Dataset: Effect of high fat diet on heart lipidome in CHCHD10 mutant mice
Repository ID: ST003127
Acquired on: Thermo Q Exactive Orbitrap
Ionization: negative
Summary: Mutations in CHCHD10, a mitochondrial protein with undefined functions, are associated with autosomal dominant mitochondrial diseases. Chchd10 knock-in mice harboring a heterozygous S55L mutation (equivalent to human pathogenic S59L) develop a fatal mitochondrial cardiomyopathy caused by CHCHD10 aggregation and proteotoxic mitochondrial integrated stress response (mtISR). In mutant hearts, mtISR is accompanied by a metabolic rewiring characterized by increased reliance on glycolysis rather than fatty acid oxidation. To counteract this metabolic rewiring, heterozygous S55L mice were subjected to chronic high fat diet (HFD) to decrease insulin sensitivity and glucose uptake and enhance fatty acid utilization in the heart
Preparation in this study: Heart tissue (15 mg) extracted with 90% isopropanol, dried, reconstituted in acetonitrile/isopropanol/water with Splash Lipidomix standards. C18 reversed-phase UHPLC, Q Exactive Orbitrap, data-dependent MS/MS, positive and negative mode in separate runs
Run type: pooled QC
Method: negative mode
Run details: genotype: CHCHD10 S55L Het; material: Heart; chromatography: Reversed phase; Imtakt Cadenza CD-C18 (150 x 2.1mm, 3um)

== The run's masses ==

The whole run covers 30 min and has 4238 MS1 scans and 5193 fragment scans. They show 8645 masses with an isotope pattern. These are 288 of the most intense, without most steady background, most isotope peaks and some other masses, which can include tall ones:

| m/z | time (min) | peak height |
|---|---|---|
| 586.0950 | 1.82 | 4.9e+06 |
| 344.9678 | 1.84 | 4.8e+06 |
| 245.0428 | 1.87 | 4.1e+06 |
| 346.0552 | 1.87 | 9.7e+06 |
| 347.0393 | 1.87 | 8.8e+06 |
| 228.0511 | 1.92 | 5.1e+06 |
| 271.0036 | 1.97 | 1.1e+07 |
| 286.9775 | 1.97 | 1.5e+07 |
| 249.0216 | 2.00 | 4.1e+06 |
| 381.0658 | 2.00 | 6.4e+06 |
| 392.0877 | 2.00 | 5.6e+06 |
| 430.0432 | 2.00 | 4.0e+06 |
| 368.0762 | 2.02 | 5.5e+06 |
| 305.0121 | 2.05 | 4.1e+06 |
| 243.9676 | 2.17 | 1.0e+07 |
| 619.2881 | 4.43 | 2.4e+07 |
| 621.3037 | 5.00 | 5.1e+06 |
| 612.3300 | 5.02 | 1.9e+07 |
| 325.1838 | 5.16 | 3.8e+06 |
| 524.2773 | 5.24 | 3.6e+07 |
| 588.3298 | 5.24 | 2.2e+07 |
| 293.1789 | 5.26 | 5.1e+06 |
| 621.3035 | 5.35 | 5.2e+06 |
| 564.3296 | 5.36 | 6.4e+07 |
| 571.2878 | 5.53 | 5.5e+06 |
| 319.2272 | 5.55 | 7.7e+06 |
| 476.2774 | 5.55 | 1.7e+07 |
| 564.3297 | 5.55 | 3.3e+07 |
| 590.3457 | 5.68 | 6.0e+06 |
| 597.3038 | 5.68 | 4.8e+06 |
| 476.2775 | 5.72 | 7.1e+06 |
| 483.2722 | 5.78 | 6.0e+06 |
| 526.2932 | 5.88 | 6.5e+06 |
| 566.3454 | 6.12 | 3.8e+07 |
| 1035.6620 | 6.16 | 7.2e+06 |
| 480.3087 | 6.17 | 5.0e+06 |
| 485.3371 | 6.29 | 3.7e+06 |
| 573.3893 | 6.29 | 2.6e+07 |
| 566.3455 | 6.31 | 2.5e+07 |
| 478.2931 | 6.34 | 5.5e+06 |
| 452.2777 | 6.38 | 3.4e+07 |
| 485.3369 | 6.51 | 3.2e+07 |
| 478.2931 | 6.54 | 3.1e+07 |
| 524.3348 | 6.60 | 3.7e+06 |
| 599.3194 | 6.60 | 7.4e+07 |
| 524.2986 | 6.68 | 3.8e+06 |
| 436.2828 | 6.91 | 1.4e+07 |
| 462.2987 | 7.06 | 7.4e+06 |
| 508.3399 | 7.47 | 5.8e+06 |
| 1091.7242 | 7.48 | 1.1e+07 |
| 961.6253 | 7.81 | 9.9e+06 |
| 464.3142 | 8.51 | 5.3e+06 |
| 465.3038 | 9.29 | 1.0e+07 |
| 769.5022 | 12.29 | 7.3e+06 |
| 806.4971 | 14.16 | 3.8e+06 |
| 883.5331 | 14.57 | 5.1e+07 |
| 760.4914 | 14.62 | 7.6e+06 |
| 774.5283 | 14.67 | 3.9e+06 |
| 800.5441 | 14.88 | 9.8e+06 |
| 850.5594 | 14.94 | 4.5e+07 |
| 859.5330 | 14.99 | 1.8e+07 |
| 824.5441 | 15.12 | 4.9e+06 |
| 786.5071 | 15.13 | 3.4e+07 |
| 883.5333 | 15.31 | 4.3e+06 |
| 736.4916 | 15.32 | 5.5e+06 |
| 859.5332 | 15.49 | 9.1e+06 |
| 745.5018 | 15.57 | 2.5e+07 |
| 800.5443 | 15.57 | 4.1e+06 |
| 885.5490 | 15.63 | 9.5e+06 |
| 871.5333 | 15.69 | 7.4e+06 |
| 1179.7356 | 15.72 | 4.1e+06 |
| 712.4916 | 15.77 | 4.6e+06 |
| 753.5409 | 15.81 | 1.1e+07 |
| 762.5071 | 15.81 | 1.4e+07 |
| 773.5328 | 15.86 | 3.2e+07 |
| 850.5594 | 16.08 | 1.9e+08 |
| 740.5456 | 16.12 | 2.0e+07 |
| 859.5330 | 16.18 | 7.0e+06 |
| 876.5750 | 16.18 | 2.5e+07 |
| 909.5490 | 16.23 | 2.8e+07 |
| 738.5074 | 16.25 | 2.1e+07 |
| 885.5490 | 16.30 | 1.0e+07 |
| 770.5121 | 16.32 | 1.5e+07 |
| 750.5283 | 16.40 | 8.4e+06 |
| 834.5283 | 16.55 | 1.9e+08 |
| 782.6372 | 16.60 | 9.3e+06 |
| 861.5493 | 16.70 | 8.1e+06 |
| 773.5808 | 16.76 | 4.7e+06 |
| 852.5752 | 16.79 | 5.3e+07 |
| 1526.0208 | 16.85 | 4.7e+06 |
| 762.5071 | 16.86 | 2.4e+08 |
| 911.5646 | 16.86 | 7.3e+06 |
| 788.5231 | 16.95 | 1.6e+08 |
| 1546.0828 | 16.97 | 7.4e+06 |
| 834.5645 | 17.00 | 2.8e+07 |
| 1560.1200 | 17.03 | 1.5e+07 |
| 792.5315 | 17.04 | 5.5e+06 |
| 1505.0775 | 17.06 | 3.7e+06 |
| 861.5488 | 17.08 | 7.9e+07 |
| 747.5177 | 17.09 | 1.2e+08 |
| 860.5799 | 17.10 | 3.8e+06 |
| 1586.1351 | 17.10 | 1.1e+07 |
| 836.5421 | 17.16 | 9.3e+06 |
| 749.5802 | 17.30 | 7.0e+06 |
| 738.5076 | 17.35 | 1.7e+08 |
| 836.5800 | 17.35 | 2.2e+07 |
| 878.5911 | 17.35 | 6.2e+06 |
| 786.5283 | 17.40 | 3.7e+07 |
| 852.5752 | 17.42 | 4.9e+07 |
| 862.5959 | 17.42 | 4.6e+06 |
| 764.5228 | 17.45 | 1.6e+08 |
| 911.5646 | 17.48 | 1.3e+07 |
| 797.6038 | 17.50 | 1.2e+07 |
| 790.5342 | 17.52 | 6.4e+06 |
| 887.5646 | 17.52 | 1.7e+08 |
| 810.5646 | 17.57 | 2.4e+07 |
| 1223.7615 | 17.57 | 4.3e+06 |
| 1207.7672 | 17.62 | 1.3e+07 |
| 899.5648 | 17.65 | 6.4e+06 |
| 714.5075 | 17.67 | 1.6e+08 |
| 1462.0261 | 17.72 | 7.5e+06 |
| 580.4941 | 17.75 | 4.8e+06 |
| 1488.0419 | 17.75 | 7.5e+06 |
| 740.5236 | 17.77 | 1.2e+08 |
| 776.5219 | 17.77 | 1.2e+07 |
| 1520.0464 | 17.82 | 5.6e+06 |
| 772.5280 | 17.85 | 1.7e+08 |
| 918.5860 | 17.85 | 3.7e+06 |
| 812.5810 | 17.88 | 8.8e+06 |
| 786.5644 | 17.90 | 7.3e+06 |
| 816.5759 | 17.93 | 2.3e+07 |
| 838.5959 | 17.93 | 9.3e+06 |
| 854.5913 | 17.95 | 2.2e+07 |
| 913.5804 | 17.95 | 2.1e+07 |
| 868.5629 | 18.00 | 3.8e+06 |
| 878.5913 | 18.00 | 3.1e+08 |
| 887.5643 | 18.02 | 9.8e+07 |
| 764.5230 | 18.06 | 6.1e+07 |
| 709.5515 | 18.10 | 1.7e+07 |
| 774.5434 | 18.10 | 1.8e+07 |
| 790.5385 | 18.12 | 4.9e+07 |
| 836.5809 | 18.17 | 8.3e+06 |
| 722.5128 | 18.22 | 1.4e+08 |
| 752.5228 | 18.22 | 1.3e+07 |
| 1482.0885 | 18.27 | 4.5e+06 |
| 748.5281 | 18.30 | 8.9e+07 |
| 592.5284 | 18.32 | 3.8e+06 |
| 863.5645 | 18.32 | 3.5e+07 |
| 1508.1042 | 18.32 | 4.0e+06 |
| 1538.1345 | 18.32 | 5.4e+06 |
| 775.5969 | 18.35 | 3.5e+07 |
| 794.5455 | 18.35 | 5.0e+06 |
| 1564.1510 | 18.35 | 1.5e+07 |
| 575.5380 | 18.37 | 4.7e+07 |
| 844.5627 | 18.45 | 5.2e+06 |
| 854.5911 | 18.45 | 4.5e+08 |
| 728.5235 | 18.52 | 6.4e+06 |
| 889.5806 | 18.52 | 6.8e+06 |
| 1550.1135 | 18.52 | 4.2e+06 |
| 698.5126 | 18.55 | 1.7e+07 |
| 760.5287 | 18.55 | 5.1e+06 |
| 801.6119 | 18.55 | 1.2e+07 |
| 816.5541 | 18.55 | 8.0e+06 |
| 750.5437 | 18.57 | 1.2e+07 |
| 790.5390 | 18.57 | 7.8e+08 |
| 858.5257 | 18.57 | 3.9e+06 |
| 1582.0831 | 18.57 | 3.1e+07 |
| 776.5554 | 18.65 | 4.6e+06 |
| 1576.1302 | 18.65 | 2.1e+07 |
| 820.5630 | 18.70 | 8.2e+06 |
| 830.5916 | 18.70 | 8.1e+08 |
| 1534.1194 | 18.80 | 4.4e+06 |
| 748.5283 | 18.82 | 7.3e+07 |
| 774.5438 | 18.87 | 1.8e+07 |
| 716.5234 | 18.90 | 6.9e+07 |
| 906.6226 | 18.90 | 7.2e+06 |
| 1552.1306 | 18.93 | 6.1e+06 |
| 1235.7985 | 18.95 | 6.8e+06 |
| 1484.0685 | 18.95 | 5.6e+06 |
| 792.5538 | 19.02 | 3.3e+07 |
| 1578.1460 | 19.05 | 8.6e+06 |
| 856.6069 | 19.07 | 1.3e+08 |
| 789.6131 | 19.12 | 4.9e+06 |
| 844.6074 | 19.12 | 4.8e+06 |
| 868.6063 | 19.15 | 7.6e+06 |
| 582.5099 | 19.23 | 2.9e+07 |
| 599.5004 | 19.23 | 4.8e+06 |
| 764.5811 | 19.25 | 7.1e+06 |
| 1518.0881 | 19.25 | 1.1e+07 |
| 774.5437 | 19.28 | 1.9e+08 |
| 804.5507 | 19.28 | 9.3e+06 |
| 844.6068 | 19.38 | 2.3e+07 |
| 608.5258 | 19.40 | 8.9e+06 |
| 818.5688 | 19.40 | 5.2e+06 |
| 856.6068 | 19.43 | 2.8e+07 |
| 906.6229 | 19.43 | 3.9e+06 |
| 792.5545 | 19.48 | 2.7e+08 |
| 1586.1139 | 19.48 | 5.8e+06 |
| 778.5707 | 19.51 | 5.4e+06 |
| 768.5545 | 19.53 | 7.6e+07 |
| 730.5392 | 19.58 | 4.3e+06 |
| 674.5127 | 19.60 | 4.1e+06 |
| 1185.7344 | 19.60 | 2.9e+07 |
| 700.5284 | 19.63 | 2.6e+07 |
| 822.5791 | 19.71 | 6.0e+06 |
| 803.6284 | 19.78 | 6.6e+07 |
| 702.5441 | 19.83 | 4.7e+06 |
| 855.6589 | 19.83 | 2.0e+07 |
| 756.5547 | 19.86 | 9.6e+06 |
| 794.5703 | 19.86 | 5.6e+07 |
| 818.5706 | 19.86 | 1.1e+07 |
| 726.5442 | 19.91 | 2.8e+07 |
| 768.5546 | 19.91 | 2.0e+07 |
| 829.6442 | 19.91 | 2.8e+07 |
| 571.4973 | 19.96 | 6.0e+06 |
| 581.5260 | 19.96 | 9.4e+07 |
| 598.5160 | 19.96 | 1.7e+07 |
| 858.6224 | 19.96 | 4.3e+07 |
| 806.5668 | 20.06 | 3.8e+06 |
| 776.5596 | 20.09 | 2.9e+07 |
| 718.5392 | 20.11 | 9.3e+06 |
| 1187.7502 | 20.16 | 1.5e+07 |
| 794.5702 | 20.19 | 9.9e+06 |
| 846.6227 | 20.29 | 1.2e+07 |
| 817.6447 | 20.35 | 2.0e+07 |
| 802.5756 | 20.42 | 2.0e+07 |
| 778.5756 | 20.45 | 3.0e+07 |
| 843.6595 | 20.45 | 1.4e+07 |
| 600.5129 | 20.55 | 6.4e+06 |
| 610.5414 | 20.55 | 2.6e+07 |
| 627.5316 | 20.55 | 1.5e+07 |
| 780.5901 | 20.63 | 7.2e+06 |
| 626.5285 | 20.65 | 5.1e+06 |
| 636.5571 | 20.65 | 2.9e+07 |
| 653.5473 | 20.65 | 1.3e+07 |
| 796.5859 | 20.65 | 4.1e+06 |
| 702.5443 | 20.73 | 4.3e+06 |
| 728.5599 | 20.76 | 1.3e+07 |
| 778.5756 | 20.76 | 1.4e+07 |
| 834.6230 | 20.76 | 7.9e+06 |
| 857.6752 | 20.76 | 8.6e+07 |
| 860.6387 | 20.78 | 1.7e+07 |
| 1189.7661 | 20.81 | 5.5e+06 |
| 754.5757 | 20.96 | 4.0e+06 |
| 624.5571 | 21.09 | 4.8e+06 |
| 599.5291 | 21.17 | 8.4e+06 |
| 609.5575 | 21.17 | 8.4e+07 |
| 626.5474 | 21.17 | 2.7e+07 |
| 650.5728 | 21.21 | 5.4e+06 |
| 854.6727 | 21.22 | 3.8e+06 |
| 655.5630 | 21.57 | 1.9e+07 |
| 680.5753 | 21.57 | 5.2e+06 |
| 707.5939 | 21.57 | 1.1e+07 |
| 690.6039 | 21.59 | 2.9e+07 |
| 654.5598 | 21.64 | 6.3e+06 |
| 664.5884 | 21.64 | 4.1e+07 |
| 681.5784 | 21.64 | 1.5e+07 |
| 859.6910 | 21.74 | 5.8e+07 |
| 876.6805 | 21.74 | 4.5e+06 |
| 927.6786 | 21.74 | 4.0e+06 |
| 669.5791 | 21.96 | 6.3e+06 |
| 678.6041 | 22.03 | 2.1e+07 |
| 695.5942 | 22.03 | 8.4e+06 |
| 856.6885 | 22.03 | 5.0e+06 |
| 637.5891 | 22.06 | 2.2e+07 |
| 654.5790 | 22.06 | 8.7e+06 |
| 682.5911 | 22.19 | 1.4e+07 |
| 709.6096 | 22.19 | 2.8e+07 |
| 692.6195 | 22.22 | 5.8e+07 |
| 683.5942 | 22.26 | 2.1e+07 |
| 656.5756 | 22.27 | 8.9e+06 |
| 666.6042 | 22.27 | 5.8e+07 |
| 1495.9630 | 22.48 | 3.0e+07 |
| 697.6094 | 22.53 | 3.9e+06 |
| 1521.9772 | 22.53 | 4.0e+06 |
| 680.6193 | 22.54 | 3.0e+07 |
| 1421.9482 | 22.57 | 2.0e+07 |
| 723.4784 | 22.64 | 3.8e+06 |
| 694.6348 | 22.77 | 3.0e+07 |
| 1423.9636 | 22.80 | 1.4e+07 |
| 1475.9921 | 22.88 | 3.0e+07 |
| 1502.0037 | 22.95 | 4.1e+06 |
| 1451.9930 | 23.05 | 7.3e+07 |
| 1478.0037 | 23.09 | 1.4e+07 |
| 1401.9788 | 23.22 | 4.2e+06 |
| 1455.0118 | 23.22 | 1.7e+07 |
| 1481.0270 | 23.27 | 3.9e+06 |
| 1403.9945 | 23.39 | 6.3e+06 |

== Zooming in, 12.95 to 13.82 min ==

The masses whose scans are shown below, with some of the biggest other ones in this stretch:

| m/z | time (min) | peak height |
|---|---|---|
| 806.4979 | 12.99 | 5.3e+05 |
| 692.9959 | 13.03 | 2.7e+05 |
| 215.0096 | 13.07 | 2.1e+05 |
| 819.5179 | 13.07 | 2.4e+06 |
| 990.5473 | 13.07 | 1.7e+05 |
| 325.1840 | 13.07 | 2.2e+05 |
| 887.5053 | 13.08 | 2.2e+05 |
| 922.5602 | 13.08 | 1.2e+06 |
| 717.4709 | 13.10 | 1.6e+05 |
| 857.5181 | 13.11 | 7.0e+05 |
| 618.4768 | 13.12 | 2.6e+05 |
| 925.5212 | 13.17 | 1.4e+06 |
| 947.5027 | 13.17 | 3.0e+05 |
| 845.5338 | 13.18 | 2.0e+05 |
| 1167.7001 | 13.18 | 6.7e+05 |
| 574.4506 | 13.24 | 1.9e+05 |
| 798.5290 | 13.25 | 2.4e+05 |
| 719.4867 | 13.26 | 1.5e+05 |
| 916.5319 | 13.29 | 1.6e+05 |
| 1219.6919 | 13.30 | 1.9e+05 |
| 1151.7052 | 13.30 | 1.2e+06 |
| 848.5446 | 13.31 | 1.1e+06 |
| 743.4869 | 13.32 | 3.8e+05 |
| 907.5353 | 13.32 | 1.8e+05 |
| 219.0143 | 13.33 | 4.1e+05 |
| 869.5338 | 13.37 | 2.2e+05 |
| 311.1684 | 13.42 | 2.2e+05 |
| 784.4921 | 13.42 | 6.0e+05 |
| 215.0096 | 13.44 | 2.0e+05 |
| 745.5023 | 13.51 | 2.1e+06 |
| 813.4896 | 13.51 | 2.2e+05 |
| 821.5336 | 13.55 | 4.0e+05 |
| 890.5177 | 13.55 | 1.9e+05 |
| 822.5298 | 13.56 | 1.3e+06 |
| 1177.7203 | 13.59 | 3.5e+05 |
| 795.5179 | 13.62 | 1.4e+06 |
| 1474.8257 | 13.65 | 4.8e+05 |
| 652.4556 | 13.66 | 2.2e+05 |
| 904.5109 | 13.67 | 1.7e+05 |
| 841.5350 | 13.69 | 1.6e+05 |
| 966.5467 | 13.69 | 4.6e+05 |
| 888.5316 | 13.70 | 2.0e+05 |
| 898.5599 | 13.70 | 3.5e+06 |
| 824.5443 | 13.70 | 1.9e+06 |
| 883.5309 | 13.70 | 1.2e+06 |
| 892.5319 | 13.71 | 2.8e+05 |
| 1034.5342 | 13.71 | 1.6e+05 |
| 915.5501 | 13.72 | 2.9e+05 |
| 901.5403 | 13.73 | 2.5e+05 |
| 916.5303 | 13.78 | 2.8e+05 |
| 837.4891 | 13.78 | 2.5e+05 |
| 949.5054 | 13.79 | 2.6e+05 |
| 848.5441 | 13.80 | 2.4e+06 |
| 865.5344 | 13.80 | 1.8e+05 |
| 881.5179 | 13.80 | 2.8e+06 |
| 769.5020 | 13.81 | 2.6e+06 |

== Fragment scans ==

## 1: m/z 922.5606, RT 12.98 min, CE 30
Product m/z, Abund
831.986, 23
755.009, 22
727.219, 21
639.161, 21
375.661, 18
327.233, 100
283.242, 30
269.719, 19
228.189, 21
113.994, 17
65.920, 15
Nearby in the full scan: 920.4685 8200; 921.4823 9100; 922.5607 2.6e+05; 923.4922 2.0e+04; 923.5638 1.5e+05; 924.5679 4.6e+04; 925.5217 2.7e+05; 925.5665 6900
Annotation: Probably PC 44:12, C52H80NO8P, as [M+HCOO]-. Some main peaks are unassigned, so the spectrum may be mixed.

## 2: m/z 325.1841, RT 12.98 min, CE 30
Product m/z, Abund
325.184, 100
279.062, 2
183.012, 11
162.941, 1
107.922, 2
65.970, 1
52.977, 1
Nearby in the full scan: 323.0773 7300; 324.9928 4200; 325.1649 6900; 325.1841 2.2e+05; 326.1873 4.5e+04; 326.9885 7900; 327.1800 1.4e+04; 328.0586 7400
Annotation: C18H29O3S-; most likely C18H30O3S as [M-H]-. No structure assigned. Estimated probability 0.86. Likely class: Benzene and substituted derivatives.
Assigned peaks:
  183.012 C8H7O3S- (C10H22 lost)
  325.184 C18H29O3S- precursor

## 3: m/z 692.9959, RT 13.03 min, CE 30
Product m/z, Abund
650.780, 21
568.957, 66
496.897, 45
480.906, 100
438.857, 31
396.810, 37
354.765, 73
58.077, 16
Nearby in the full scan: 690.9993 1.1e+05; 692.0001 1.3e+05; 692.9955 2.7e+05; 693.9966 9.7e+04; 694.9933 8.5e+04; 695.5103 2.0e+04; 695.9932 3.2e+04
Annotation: Likely inorganic or metal-containing ion. Estimated probability 0.80.

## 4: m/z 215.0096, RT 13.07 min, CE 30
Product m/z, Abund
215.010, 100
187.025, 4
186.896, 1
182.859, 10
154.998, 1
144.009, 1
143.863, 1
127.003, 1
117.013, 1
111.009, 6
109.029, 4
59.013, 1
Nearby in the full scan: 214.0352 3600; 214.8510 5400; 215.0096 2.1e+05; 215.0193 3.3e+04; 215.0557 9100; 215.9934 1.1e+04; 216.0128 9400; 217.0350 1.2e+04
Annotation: Best ion formula, uncertain: C10H3N2O4-. A better scan would help confirm this.

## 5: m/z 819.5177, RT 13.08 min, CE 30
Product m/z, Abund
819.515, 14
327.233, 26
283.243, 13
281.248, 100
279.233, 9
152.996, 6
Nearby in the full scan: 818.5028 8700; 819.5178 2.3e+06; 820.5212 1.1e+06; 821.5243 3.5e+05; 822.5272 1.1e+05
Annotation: The fragments point to phosphatidylglycerol (or its isomer BMP): PG 18:1_22:6, C46H77O10P, [M-H]-. Chain lengths come from the fragments; sn-positions and double-bond positions are open.
Assigned peaks:
  152.996 C3H6O5P-
  279.233 C18H31O2-
  281.248 C18H33O2-
  283.243 C21H31-
  327.233 C22H31O2-
  819.515 C46H76O10P- precursor

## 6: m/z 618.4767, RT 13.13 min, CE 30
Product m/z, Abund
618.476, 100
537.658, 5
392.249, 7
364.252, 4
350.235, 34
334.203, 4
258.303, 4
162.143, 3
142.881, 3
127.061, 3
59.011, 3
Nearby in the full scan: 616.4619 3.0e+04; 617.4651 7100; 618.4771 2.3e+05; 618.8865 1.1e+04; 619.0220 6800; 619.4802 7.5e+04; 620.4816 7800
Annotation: C34H68NO6S-; most likely C34H69NO6S as [M-H]-. No structure assigned.

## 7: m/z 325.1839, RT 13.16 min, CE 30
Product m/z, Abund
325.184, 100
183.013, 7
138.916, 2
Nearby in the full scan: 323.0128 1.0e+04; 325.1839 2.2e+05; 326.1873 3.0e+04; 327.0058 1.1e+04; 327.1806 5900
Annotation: C18H29O3S-; most likely C18H30O3S as [M-H]-. No structure assigned. Estimated probability 0.74. Likely class: Benzene and substituted derivatives. A better scan would help confirm this.
Candidates for C18H30O3S [M-H]-, with the chance of each:
  Dodecylbenzenesulfonic acid, CCCCCCCCCCCCc1ccc(S(=O)(=O)O)cc1 (0.28)
  4-dodecan-3-ylbenzenesulfonic acid, CCCCCCCCCC(CC)c1ccc(S(=O)(=O)O)cc1 (0.08)
  2-dodecylbenzenesulfonic acid, CCCCCCCCCCCCc1ccccc1S(=O)(=O)O (0.05)
  not listed (0.59)
Assigned peaks:
  183.013 C8H7O3S- (C10H22 lost)
  325.184 C18H29O3S- precursor

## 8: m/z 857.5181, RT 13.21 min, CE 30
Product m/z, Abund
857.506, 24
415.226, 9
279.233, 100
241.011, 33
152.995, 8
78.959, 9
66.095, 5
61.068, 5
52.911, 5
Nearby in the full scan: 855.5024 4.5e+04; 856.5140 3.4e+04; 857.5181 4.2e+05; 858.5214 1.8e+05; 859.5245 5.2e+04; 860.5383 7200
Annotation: Lipid: PI 18:2_18:2 (C45H79O13P, [M-H]-). Chain lengths come from the fragments; sn-positions and double-bond positions are open.
Assigned peaks:
  78.959 O3P-
  152.995 C3H6O5P-
  241.011 C6H10O8P-
  279.233 C18H31O2-
  415.226 C21H36O6P-

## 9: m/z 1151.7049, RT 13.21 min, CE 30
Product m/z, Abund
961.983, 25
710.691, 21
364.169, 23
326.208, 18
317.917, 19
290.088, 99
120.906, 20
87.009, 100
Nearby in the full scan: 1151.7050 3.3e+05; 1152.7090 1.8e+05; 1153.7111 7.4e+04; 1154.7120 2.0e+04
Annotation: Tentatively GM3 d18:1/16:0, CCCCCCCCCCCCCC=CC(O)C(COC1OC(CO)C(OC2OC(CO)C(O)C(OC3(C(=O)O)CC(O)C(NC(C)=O)C(C(O)C(O)CO)O3)C2O)C(O)C1O)NC(=O)CCCCCCCCCCCCCCC or a related isomer (C57H104N2O21, [M-H]-). Estimated probability 0.51. Likely class: Sphingolipids.
Candidates for C57H104N2O21 [M-H]-, with the chance of each:
  GM3 d18:1/16:0, CCCCCCCCCCCCCC=CC(O)C(COC1OC(CO)C(OC2OC(CO)C(O)C(OC3(C(=O)O)CC(O)C(NC(C)=O)C(C(O)C(O)CO)O3)C2O)C(O)C1O)NC(=O)CCCCCCCCCCCCCCC (0.42)
  GM3 d20:1/14:0, CCCCCCCCCCCCCCCC=CC(O)C(COC1OC(CO)C(OC2OC(CO)C(O)C(OC3(C(=O)O)CC(O)C(NC(C)=O)C(C(O)C(O)CO)O3)C2O)C(O)C1O)NC(=O)CCCCCCCCCCCCC (0.09)
  GM3 d20:0/14:1, CCCCC=CCCCCCCCC(=O)NC(COC1OC(CO)C(OC2OC(CO)C(O)C(OC3(C(=O)O)CC(O)C(NC(C)=O)C(C(O)C(O)CO)O3)C2O)C(O)C1O)C(O)CCCCCCCCCCCCCCCCC (0.06)
  GM3 d18:0/16:1, CCCCCCC=CCCCCCCCC(=O)NC(COC1OC(CO)C(OC2OC(CO)C(O)C(OC3(C(=O)O)CC(O)C(NC(C)=O)C(C(O)C(O)CO)O3)C2O)C(O)C1O)C(O)CCCCCCCCCCCCCCC (0.06)
  not listed (0.37)
Assigned peaks:
  87.009 C3H3O3-
  290.088 C11H16NO8-
  364.169 C23H24O4-•

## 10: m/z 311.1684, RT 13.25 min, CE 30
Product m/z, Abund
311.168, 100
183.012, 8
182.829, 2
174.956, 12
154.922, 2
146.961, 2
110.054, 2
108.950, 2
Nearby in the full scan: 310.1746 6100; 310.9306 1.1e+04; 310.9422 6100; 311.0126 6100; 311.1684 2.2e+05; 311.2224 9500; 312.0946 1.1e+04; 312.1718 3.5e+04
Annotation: Best ion formula, uncertain: C17H27O3S-. A better scan would help confirm this.

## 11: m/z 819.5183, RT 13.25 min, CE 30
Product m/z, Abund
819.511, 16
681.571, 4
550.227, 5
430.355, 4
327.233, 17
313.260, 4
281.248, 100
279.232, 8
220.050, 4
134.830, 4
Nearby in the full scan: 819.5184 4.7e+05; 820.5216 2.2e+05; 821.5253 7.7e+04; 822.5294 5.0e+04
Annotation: C46H76O10P-; most likely C46H77O10P as [M-H]-. No structure assigned. Estimated probability 0.98. Likely class: Glycerophospholipids.
Assigned peaks:
  279.232 C18H31O2-
  281.248 C18H33O2-
  327.233 C22H31O2-
  819.511 C46H76O10P- precursor

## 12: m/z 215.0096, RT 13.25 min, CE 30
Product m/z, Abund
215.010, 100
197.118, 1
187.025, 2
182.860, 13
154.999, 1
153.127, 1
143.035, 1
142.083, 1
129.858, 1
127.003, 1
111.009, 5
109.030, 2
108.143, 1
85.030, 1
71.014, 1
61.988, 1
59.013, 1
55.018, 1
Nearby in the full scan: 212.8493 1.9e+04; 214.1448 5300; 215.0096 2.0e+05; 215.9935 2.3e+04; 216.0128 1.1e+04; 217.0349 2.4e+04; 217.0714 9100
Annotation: Best ion formula, uncertain: C10H3N2O4-.

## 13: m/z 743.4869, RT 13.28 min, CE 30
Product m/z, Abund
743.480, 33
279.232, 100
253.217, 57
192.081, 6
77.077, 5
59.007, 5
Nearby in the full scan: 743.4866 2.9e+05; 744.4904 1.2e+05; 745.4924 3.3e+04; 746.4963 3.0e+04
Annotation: Best ion formula, uncertain: C40H72O10P-.
Assigned peaks:
  253.217 C16H29O2-
  279.232 C18H31O2-
  743.480 C40H72O10P- precursor

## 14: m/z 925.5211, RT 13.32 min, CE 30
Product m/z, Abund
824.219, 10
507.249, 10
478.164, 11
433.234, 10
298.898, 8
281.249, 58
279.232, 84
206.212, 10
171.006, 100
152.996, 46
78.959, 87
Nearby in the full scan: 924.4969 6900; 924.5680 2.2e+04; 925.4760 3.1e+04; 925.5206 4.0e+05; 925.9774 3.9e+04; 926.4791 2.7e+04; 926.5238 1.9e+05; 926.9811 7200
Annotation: Best ion formula, uncertain: C45H83O15P2-. The call may need more than this one scan. Estimated probability 0.68.
Candidates for C45H84O15P2 [M-H]-, with the chance of each:
  CCCCCC=CCC=CCCCCCCCC(=O)OCC(O)COP(=O)(O)OCC(O)COP(=O)(O)OCC(O)COC(=O)CCCCCCCCCC=CCCCCCC (0.19)
  CCCCCC=CCC=CCCCCCCCCCC(=O)OCC(O)COP(=O)(O)OCC(O)COP(=O)(O)OCC(O)COC(=O)CCCCCCCC=CCCCCCC (0.03)
  not listed (0.78)
Assigned peaks:
  78.959 O3P-
  152.996 C3H6O5P-
  171.006 C3H8O6P-
  279.232 C18H31O2-
  281.249 C18H33O2-
  433.234 C21H38O7P-
  478.164 C27H26O8-•
  507.249 C20H45O10P2-

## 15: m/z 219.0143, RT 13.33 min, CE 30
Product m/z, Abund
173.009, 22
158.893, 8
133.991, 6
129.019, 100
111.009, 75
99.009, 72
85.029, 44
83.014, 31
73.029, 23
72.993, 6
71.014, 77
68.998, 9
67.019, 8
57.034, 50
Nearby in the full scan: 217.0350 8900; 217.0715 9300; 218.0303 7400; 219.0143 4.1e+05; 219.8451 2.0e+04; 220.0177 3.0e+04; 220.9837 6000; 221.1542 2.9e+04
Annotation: Ion formula C7H7O8-; adduct and structure open. Estimated probability 0.99.
Assigned peaks:
  57.034 C3H5O- (C4H2O7 lost)
  67.019 C4H3O- (C3H4O7 lost)
  68.998 C3HO2- (C4H6O6 lost)
  71.014 C3H3O2- (C4H4O6 lost)
  72.993 C2HO3- (C5H6O5 lost)
  73.029 C3H5O2- (C4H2O6 lost)
  83.014 C4H3O2- (C3H4O6 lost)
  85.029 C4H5O2- (C3H2O6 lost)
  99.009 C4H3O3- (C3H4O5 lost)
  111.009 C5H3O3- (C2H4O5 lost)
  129.019 C5H5O4- (C2H2O4 lost)
  173.009 C6H5O6- (CH2O2 lost)

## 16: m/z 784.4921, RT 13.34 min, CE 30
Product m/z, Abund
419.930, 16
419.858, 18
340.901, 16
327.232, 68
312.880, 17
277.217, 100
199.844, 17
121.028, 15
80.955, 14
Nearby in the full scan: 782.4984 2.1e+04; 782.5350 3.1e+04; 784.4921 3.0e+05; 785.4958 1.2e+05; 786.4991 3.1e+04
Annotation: Probably PE 40:9, C45H72NO8P, as [M-H]-. Estimated probability 0.89.
Assigned peaks:
  277.217 C18H29O2-
  327.232 C22H31O2-

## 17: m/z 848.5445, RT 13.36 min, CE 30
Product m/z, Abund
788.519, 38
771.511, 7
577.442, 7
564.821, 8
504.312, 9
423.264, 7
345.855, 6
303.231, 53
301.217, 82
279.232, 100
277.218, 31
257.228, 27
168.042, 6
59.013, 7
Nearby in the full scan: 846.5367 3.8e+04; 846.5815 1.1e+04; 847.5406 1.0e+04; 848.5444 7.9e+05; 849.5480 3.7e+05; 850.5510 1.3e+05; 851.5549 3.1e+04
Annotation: Level 3: PC 38:7 | C46H78NO8P | [M+HCOO]-.
Assigned peaks:
  59.013 C2H3O2-
  168.042 C4H11NO4P-
  257.228 C19H29-
  277.218 C18H29O2-
  279.232 C18H31O2-
  301.217 C20H29O2-

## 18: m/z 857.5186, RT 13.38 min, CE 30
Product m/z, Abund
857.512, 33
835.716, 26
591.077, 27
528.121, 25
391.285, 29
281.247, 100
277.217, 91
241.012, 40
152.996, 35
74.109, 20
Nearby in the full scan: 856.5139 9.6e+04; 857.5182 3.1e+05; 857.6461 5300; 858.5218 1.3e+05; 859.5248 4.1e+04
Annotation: Lipid: PI 18:1_18:3 (C45H79O13P, [M-H]-).
Assigned peaks:
  152.996 C3H6O5P-
  241.012 C6H10O8P-
  277.217 C18H29O2-
  281.247 C18H33O2-
  391.285 C24H39O4-
  857.512 C45H78O13P- precursor

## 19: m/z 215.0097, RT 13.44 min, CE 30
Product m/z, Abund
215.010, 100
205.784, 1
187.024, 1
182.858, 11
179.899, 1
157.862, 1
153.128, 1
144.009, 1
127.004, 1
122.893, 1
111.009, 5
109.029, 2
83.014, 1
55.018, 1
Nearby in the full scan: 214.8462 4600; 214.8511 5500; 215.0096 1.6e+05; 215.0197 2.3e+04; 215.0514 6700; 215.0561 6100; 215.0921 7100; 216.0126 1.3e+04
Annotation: Best ion formula, uncertain: C10H3N2O4-.

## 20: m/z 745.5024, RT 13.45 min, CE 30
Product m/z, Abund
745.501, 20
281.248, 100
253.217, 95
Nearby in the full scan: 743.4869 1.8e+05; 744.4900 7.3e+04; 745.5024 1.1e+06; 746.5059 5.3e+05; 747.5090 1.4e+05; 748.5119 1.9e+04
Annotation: [M-H]- of PG 16:1_18:1, C40H75O10P (rule-based lipid annotation). Chain lengths come from the fragments; sn-positions and double-bond positions are open.
Assigned peaks:
  253.217 C16H29O2-
  281.248 C18H33O2-
  745.501 C40H74O10P- precursor

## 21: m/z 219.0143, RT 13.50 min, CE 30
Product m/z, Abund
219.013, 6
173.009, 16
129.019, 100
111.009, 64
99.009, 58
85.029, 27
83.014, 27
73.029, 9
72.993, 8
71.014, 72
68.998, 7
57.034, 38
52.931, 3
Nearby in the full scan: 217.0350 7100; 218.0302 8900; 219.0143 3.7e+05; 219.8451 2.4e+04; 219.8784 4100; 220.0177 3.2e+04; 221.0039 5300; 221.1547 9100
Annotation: Ion formula C7H7O8-; adduct and structure open. Estimated probability 0.99.
Assigned peaks:
  57.034 C3H5O- (C4H2O7 lost)
  68.998 C3HO2- (C4H6O6 lost)
  71.014 C3H3O2- (C4H4O6 lost)
  72.993 C2HO3- (C5H6O5 lost)
  73.029 C3H5O2- (C4H2O6 lost)
  83.014 C4H3O2- (C3H4O6 lost)
  85.029 C4H5O2- (C3H2O6 lost)
  99.009 C4H3O3- (C3H4O5 lost)
  111.009 C5H3O3- (C2H4O5 lost)
  129.019 C5H5O4- (C2H2O4 lost)
  173.009 C6H5O6- (CH2O2 lost)
  219.013 C7H7O8- precursor

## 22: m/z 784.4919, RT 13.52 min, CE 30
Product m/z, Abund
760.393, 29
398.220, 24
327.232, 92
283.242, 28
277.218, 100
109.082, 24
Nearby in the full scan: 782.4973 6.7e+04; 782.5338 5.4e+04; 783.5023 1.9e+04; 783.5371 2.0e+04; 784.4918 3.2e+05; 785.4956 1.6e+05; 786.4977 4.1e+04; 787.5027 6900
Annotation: C45H71NO8P-; most likely C45H72NO8P as [M-H]-. No structure assigned. Estimated probability 0.93. Likely class: Glycerophospholipids.
Assigned peaks:
  277.218 C18H29O2-
  327.232 C22H31O2-

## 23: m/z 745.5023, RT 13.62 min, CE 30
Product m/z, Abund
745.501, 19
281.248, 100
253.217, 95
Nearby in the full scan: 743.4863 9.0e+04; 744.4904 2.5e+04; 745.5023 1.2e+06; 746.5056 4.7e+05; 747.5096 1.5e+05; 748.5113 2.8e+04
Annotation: Lipid: PG 16:1_18:1 (C40H75O10P, [M-H]-).
Assigned peaks:
  253.217 C16H29O2-
  281.248 C18H33O2-
  745.501 C40H74O10P- precursor

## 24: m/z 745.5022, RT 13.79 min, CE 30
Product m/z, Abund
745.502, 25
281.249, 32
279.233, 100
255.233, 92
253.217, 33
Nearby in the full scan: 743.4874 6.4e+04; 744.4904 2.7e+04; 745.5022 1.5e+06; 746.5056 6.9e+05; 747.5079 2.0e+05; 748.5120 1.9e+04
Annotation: Best ion formula, uncertain: C40H74O10P-.
Assigned peaks:
  253.217 C16H29O2-
  255.233 C16H31O2-
  279.233 C18H31O2-
  281.249 C18H33O2-
  745.502 C40H74O10P- precursor

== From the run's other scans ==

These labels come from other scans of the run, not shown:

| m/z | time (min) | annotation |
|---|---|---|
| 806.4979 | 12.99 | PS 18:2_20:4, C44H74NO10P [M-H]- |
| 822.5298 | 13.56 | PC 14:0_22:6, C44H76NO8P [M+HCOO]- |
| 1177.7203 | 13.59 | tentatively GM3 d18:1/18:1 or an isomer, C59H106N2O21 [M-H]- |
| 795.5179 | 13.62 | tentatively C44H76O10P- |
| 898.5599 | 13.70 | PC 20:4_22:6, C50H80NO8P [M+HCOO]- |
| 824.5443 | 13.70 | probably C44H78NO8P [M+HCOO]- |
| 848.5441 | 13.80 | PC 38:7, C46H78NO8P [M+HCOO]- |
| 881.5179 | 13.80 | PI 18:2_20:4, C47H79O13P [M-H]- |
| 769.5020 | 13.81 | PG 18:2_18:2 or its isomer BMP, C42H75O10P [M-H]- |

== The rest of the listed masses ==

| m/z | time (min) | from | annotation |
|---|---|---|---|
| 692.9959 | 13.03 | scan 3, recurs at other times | probably an inorganic or metal-containing ion (perhaps background, or a peak's tail) |
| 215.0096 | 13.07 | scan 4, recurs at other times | tentatively C10H3N2O4- (perhaps background, or a peak's tail) |
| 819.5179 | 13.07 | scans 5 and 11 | PG 18:1_22:6 or its isomer BMP, C46H77O10P [M-H]- |
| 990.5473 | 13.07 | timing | probably [M+HCOO+HCOONa]- of the molecule that gives 922.5602 (likely PC 44:12) |
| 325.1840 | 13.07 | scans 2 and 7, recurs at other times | probably C18H30O3S [M-H]- (perhaps background, or a peak's tail) |
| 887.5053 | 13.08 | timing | probably [M-H+HCOONa]- of the molecule that gives 819.5179 (PG 18:1_22:6 or its isomer BMP) |
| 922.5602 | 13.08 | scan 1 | likely PC 44:12, C52H80NO8P [M+HCOO]- (the spectrum may be mixed) |
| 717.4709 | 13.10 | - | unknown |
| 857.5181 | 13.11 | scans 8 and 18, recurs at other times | PI 18:2_18:2, C45H79O13P [M-H]- (perhaps background, or a peak's tail) |
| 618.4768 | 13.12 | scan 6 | probably C34H69NO6S [M-H]- |
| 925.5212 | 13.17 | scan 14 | tentatively C45H83O15P2- |
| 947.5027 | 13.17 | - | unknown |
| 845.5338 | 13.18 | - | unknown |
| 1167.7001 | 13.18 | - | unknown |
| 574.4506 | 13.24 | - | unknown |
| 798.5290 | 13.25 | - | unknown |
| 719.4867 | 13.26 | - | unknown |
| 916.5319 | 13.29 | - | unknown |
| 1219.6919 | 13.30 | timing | probably [M-H+HCOONa]- of the molecule that gives 1151.7052 (tentatively GM3 d18:1/16:0 or an isomer) |
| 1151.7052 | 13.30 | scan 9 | tentatively GM3 d18:1/16:0 or an isomer, C57H104N2O21 [M-H]- |
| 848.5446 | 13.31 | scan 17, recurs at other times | PC 38:7, C46H78NO8P [M+HCOO]- (perhaps background, or a peak's tail) |
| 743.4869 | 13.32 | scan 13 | tentatively C40H72O10P- |
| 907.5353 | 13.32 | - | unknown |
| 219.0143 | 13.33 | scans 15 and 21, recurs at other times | C7H7O8- (perhaps background, or a peak's tail) |
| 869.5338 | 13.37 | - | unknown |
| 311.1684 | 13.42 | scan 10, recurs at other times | tentatively C17H27O3S- (perhaps background, or a peak's tail) |
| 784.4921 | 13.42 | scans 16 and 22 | likely PE 40:9, C45H72NO8P [M-H]- |
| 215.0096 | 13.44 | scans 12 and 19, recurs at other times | tentatively C10H3N2O4- (perhaps background, or a peak's tail) |
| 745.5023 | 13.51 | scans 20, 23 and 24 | PG 16:1_18:1 or its isomer BMP, C40H75O10P [M-H]- |
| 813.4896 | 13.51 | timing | probably [M-H+HCOONa]- of the molecule that gives 745.5023 (PG 16:1_18:1 or its isomer BMP) |
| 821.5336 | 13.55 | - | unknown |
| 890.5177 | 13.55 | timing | probably [M+HCOO+HCOONa]- of the molecule that gives 822.5298 (PC 14:0_22:6) |
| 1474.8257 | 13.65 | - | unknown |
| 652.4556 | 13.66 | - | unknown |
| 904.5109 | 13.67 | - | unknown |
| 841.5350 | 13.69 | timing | probably [M+NO3]- of the molecule that gives 824.5443 (C44H78NO8P) |
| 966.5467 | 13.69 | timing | probably [M+HCOO+HCOONa]- of the molecule that gives 898.5599 (PC 20:4_22:6) |
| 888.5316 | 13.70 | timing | probably [M+Cl]- of the molecule that gives 898.5599 (PC 20:4_22:6) |
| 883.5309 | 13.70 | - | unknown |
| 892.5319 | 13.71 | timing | probably [M+HCOO+HCOONa]- of the molecule that gives 824.5443 (C44H78NO8P) |
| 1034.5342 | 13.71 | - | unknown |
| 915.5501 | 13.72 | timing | probably [M+NO3]- of the molecule that gives 898.5599 (PC 20:4_22:6) |
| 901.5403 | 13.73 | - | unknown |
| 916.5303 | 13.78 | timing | probably [M+HCOO+HCOONa]- of the molecule that gives 848.5441 (PC 38:7) |
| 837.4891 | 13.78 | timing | probably [M-H+HCOONa]- of the molecule that gives 769.5020 (PG 18:2_18:2 or its isomer BMP) |
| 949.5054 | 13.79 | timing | probably [M-H+HCOONa]- of the molecule that gives 881.5179 (PI 18:2_20:4) |
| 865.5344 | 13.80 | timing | probably [M+NO3]- of the molecule that gives 848.5441 (PC 38:7) |

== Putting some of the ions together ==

- At 13.07 min, 2 masses probably come from one molecule, PG 18:1_22:6 or its isomer BMP (C46H77O10P): 819.5179 [M-H]- and 887.5053 [M-H+HCOONa]-.
- At 13.08 min, 2 masses probably come from one molecule, likely PC 44:12 (C52H80NO8P): 922.5602 [M+HCOO]- and 990.5473 [M+HCOO+HCOONa]-.
- At 13.30 min, 2 masses probably come from one molecule, tentatively GM3 d18:1/16:0 or an isomer (C57H104N2O21): 1151.7052 [M-H]- and 1219.6919 [M-H+HCOONa]-.
- At 13.51 min, 2 masses probably come from one molecule, PG 16:1_18:1 or its isomer BMP (C40H75O10P): 745.5023 [M-H]- and 813.4896 [M-H+HCOONa]-.
- At 13.56 min, 2 masses probably come from one molecule, PC 14:0_22:6 (C44H76NO8P): 822.5298 [M+HCOO]- and 890.5177 [M+HCOO+HCOONa]-.
- At 13.70 min, 4 masses probably come from one molecule, PC 20:4_22:6 (C50H80NO8P): 898.5599 [M+HCOO]-, 888.5316 [M+Cl]-, 915.5501 [M+NO3]- and 966.5467 [M+HCOO+HCOONa]-.
- At 13.70 min, 3 masses probably come from one molecule, C44H78NO8P: 824.5443 [M+HCOO]-, 841.5350 [M+NO3]- and 892.5319 [M+HCOO+HCOONa]-.
- At 13.80 min, 2 masses probably come from one molecule, PI 18:2_20:4 (C47H79O13P): 881.5179 [M-H]- and 949.5054 [M-H+HCOONa]-.
- At 13.80 min, 3 masses probably come from one molecule, PC 38:7 (C46H78NO8P): 848.5441 [M+HCOO]-, 865.5344 [M+NO3]- and 916.5303 [M+HCOO+HCOONa]-.
- At 13.81 min, 2 masses probably come from one molecule, PG 18:2_18:2 or its isomer BMP (C42H75O10P): 769.5020 [M-H]- and 837.4891 [M-H+HCOONa]-.